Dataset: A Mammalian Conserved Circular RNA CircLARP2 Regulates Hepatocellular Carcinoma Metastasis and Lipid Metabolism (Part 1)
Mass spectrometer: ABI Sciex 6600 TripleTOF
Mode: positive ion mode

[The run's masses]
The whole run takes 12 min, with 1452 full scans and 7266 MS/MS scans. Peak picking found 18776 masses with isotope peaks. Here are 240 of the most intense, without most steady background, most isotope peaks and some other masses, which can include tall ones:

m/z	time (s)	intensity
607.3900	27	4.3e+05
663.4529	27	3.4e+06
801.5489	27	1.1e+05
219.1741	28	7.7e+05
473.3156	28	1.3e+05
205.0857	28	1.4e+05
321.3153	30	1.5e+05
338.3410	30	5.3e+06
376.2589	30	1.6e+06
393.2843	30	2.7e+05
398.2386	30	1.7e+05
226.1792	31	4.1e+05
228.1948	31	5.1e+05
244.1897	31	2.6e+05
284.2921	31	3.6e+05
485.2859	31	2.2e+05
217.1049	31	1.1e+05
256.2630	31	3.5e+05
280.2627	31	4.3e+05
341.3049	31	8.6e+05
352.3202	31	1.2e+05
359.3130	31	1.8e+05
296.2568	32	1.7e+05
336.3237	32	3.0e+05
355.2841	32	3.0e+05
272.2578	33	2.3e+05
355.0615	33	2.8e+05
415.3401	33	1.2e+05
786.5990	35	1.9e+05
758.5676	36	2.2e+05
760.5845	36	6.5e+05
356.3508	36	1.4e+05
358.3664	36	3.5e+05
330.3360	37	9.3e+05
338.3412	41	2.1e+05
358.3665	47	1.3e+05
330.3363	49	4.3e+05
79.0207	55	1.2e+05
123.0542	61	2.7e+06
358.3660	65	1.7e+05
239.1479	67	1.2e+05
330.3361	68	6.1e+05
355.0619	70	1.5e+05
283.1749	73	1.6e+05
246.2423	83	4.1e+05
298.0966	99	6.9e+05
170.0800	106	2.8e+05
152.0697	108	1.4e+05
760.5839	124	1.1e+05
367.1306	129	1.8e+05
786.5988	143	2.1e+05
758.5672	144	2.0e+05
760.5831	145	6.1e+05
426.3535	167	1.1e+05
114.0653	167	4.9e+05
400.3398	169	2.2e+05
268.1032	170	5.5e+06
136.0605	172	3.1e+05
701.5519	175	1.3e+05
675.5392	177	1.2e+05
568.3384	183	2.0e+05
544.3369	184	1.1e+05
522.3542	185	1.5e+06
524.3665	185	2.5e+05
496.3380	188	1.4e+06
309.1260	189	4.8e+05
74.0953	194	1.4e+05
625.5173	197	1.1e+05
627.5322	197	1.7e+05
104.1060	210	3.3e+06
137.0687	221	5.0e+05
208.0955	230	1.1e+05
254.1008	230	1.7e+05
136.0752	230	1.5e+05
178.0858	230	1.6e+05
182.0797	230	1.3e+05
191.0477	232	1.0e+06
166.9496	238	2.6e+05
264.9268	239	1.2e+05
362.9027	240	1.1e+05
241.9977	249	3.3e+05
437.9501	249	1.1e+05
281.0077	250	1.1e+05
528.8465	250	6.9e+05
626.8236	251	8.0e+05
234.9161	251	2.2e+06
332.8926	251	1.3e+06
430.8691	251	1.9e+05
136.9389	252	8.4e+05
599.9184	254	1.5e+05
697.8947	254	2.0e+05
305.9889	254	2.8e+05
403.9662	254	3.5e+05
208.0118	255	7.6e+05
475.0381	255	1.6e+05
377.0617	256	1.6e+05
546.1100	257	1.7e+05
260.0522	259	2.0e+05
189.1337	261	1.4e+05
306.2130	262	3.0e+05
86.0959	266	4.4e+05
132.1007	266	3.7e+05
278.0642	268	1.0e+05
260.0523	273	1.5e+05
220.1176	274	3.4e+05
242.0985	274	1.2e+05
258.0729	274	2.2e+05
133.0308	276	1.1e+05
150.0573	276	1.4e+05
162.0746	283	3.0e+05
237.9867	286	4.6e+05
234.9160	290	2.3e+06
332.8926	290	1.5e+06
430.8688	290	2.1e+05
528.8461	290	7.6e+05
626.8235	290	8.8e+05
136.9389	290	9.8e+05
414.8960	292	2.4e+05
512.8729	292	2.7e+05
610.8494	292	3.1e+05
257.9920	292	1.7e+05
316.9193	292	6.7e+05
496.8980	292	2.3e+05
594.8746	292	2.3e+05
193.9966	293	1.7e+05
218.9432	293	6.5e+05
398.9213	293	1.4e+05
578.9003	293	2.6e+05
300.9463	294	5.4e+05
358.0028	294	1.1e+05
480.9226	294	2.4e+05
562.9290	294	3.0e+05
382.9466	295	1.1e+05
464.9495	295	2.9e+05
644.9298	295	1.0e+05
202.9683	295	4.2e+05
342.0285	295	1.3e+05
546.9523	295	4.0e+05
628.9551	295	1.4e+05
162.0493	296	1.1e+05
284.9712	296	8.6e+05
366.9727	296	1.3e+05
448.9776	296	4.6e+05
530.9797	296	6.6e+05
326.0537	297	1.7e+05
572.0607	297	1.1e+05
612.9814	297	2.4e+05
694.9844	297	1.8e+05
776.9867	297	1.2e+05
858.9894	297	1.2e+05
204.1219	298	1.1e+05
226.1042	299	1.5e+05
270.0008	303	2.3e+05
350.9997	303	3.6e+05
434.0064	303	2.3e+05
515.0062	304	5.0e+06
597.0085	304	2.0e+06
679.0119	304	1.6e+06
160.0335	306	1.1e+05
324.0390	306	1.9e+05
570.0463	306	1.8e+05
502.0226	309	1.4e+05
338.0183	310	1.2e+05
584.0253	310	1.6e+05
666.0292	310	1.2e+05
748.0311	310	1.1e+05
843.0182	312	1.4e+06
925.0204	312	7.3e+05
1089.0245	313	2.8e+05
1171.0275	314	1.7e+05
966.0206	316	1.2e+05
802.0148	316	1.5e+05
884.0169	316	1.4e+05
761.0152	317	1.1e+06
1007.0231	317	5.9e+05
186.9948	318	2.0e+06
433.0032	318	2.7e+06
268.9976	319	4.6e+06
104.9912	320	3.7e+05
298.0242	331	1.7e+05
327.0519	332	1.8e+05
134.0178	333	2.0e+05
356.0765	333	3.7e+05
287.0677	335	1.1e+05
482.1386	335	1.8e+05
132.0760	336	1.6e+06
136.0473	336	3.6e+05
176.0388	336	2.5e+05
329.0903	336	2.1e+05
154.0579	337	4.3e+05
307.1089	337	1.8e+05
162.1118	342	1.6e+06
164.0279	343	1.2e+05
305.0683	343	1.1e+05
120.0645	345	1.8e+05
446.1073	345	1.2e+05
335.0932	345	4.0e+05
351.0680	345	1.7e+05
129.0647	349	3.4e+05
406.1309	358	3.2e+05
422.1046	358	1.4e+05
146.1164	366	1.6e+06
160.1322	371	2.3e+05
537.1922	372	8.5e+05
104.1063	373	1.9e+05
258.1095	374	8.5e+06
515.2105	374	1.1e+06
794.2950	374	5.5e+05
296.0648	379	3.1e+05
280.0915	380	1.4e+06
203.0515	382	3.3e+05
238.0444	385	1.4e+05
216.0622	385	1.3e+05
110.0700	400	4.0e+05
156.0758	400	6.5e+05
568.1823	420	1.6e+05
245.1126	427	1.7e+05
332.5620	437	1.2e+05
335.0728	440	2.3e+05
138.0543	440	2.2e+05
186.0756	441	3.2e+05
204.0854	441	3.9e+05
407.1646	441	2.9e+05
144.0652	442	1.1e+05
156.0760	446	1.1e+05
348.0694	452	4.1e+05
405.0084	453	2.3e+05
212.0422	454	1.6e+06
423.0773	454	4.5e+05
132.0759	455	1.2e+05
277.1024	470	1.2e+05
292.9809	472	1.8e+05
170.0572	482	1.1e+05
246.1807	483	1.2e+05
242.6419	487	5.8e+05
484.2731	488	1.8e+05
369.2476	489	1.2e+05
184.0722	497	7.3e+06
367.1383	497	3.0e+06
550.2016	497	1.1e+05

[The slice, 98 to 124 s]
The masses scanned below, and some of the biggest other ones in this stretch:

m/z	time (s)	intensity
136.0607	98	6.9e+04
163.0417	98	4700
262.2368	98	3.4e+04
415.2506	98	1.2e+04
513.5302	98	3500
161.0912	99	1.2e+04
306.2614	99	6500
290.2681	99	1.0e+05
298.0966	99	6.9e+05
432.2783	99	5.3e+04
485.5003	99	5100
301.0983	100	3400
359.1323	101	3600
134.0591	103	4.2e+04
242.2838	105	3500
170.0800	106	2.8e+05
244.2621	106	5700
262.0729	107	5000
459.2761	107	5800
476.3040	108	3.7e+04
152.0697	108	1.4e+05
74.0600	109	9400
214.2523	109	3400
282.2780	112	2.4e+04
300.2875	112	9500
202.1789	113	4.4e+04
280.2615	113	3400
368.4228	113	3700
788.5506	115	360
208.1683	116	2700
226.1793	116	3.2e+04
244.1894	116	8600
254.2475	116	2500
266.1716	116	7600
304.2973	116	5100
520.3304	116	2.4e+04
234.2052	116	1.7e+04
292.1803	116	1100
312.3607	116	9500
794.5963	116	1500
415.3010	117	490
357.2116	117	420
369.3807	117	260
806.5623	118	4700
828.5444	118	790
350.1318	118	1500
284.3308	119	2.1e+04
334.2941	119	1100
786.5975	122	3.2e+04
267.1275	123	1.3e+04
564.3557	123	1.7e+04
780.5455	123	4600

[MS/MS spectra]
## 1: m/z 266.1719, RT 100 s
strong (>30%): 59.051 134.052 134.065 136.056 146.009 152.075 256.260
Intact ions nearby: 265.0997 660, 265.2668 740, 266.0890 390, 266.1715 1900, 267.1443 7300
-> Tentative composition C13H25NNaO3+. This ion alone may not settle the call. Much of the strong signal is not assigned to this ion.

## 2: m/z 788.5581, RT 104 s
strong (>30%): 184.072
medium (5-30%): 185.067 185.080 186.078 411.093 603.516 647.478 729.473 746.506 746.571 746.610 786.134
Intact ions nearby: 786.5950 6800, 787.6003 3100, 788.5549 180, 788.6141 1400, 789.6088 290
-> Tentative composition C46H79NO7P+. This ion alone may not settle the call. Estimated probability 0.55. The spectrum may be mixed.
Peak formulas, by exact mass: 184.072 C5H15NO4P+; 185.080 C9H13O4+; 647.478 C39H68O5P+; 746.506 C43H73NO7P+ (C3H6 lost)

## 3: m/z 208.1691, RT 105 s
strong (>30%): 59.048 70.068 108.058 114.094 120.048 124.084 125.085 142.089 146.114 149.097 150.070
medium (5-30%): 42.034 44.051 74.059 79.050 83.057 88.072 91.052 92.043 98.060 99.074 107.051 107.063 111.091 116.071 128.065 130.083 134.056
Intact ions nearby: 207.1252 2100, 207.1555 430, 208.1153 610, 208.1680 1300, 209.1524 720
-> The ion is C13H22NO+. This ion alone may not settle the call. Much of the strong signal is not assigned to this ion.

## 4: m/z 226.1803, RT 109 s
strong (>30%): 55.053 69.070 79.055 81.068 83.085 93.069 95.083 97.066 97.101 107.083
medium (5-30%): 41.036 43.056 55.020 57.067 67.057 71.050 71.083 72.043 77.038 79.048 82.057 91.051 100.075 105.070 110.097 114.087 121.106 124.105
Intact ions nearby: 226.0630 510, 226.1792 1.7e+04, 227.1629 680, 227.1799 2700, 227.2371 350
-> The ion is C13H24NO2+. Estimated probability 1.00.
Peak formulas, by exact mass: 55.053 C4H7+; 69.070 C5H9+; 71.050 C4H7O+; 72.043 C3H6NO+; 77.038 C6H5+; 79.055 C6H7+; 81.068 C6H9+; 83.085 C6H11+; 93.069 C7H9+; 97.066 C6H9O+; 97.101 C7H13+; 100.075 C5H10NO+; 105.070 C8H9+; 110.097 C7H12N+

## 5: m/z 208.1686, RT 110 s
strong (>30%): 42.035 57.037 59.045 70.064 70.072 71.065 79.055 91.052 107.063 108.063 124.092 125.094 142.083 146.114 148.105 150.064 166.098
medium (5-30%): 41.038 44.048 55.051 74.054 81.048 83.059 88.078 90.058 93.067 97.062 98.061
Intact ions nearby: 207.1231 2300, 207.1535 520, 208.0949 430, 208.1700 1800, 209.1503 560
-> The ion is C13H22NO+. This ion alone may not settle the call. Much of the strong signal is not assigned to this ion.

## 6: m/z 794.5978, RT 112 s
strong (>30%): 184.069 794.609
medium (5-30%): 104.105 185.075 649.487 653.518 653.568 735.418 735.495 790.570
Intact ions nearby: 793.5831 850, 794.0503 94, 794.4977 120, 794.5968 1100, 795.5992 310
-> Tentative composition C46H85NO7P+.

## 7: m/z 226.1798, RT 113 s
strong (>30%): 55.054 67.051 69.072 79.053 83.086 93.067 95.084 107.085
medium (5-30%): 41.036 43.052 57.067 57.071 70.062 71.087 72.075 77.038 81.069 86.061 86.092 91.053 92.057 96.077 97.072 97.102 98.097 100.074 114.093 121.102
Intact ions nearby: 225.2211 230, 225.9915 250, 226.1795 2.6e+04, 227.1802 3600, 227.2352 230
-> The ion is C13H24NO2+. Estimated probability 1.00.
Peak formulas, by exact mass: 55.054 C4H7+; 57.071 C4H9+; 77.038 C6H5+; 79.053 C6H7+; 81.069 C6H9+; 83.086 C6H11+; 86.061 C4H8NO+; 95.084 C7H11+; 97.102 C7H13+; 98.097 C6H12N+; 107.085 C8H11+; 121.102 C9H13+

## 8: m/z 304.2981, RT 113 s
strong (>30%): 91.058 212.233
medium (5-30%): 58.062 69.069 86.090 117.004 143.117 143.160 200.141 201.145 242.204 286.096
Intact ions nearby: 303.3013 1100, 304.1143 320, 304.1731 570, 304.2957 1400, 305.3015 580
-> The ion is C21H38N+. This scan alone may not settle the call. Much of the strong signal is not assigned to this ion.

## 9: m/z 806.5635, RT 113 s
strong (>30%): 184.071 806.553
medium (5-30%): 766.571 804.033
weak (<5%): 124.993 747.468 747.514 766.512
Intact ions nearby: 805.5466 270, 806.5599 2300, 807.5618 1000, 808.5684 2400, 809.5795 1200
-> Tentative composition C46H81NO8P+.

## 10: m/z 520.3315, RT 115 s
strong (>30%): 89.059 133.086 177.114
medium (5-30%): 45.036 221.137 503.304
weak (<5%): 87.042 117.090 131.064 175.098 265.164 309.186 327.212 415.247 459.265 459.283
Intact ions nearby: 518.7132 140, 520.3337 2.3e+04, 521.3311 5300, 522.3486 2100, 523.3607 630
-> The ion is C22H50NO12+. Estimated probability 0.98.
Peak formulas, by exact mass: 89.059 C4H9O2+; 133.086 C6H13O3+; 221.137 C10H21O5+; 265.164 C12H25O6+; 459.283 C20H43O11+ (C2H7NO lost); 503.304 C22H47O12+ (NH3 lost)

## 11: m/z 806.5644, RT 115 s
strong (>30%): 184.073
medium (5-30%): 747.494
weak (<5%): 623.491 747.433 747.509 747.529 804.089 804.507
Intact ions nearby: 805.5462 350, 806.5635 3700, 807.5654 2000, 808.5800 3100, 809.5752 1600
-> [M+H]+ of PC 38:6, C46H80NO8P. Estimated probability 0.92.
Peak formulas, by exact mass: 184.073 C5H15NO4P+; 747.494 C43H72O8P+ (C3H9N lost)

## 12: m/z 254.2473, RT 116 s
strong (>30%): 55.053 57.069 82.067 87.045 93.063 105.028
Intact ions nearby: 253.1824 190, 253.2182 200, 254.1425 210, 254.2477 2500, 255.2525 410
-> Tentative composition C16H32NO+. This scan alone may not settle the call. Much of the strong signal is not assigned to this ion.

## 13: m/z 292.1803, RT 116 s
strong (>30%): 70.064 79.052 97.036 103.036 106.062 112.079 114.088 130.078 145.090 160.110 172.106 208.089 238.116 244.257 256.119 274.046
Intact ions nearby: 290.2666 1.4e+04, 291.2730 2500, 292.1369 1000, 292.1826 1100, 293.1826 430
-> The ion is C19H22N3+. This scan alone may not settle the call. Much of the strong signal is not assigned to this ion. The spectrum may be mixed.

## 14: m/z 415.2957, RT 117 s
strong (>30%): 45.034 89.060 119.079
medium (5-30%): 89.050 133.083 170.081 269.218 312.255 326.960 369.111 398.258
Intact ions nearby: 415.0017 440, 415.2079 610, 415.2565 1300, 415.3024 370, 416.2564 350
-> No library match. No formula scored well. Small ions: 89.060 C4H9O2+, 45.034 C2H5O+. Often a marker: 89.060 (polyethylene glycol unit); isomers are possible.

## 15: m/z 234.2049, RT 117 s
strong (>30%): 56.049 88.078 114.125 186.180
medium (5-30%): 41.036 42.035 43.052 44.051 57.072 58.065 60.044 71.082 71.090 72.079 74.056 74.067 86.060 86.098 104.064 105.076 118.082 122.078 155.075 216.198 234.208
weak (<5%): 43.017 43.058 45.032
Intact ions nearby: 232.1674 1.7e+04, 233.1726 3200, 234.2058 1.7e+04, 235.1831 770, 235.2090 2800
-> Tentative composition C12H28NO3+. The call may need more than this one scan. Much of the strong signal is not assigned to this ion.

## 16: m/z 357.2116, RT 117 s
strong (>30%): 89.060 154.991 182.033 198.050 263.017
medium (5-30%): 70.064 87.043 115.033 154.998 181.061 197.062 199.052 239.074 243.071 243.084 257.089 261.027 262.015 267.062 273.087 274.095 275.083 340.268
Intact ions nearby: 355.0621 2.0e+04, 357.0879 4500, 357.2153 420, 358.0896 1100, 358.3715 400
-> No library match. No formula scored well. Small ions: 89.060 C4H9O2+, 87.043 C4H7O2+, 70.064 C4H8N+. Often a marker: 89.060 (polyethylene glycol unit), 70.064 (proline immonium); isomers are possible.

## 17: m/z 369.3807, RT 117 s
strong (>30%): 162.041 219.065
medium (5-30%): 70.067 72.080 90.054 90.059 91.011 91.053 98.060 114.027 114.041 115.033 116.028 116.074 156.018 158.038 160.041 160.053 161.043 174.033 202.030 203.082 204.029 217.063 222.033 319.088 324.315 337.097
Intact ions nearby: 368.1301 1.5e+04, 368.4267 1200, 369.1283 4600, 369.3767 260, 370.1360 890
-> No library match. No formula scored well. Small ions: 90.054 C3H8NO2+, 72.080 C4H10N+.

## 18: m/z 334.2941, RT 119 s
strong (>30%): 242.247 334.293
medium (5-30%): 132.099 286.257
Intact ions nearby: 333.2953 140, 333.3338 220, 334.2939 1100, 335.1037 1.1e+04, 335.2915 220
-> Tentative composition C18H40NO4+. Estimated probability 0.51.
Peak formulas, by exact mass: 242.247 C15H32NO+ (C3H8O3 lost); 334.293 precursor

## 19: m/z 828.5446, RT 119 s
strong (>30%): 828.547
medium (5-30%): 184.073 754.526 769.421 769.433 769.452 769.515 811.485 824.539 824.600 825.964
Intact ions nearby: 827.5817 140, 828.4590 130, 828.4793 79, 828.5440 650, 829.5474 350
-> Comes out with scan 11, and together they fit one molecule, C46H80NO8P, as [M+H]+ there and [M+Na]+ here. So this ion is probably C46H80NNaO8P+.

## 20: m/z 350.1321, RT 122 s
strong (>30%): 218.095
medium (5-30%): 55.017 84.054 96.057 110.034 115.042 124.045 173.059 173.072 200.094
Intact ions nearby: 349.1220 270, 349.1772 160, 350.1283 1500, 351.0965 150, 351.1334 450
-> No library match. No formula scored well. Small ions: 110.034 C4H4N3O+, 55.017 C3H3O+.

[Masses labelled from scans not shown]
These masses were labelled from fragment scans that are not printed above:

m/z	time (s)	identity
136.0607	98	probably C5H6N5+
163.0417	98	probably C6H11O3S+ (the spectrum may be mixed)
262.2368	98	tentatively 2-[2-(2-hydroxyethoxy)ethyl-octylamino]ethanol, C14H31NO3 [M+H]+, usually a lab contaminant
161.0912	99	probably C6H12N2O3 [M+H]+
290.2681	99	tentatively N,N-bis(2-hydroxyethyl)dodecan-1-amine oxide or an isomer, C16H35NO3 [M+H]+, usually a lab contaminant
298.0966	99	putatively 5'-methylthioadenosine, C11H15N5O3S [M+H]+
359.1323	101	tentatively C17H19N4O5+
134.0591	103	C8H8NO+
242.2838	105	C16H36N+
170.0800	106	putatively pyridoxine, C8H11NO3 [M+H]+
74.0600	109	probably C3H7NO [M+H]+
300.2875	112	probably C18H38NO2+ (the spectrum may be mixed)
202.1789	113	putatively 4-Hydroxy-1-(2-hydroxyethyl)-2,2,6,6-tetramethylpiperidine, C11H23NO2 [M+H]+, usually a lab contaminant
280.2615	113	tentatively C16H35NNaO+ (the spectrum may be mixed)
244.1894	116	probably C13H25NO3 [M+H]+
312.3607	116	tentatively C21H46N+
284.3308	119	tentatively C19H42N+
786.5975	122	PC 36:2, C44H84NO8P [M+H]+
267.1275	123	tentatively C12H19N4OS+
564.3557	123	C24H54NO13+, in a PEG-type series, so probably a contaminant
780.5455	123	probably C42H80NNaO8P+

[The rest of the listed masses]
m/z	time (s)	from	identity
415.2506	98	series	likely an ethoxylated polymer, in a series with steps of C2H4O
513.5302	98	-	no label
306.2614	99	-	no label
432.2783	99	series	likely an ethoxylated polymer, in a series with steps of C2H4O
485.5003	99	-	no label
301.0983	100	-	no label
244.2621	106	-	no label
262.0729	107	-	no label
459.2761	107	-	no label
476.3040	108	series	likely an ethoxylated polymer, in a series with steps of C2H4O
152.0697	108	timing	probably [M+H-H2O]+ of the molecule that gives 170.0800 (putatively pyridoxine)
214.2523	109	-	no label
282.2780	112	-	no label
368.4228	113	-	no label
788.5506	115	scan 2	tentatively C46H79NO7P+ (the spectrum may be mixed)
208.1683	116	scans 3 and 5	probably C13H22NO+ (the spectrum may be mixed)
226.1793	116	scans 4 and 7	C13H24NO2+
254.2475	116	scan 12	tentatively C16H32NO+ (the spectrum may be mixed)
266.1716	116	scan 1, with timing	probably [M+Na]+ of the molecule that gives 244.1894 (C13H25NO3)
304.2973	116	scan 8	probably C21H38N+ (the spectrum may be mixed)
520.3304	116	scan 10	C22H50NO12+, in a PEG-type series, so probably a contaminant
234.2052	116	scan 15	tentatively C12H28NO3+ (the spectrum may be mixed)
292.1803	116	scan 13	probably C19H22N3+ (the spectrum may be mixed)
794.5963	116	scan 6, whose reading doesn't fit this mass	no label
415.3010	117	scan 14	no label
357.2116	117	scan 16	no label
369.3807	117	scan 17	no label
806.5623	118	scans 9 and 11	PC 38:6, C46H80NO8P [M+H]+
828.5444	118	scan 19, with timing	probably [M+Na]+ of the molecule that gives 806.5623 (PC 38:6)
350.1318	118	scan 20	no label
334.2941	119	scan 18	tentatively C18H40NO4+

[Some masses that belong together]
- At 106 s, 2 masses probably come from one molecule, putatively pyridoxine (C8H11NO3): 170.0800 [M+H]+ and 152.0697 [M+H-H2O]+.
- At 116 s, 2 masses probably come from one molecule, C13H25NO3: 244.1894 [M+H]+ and 266.1716 [M+Na]+.
- At 118 s, 2 masses probably come from one molecule, PC 38:6 (C46H80NO8P): 806.5623 [M+H]+ and 828.5444 [M+Na]+.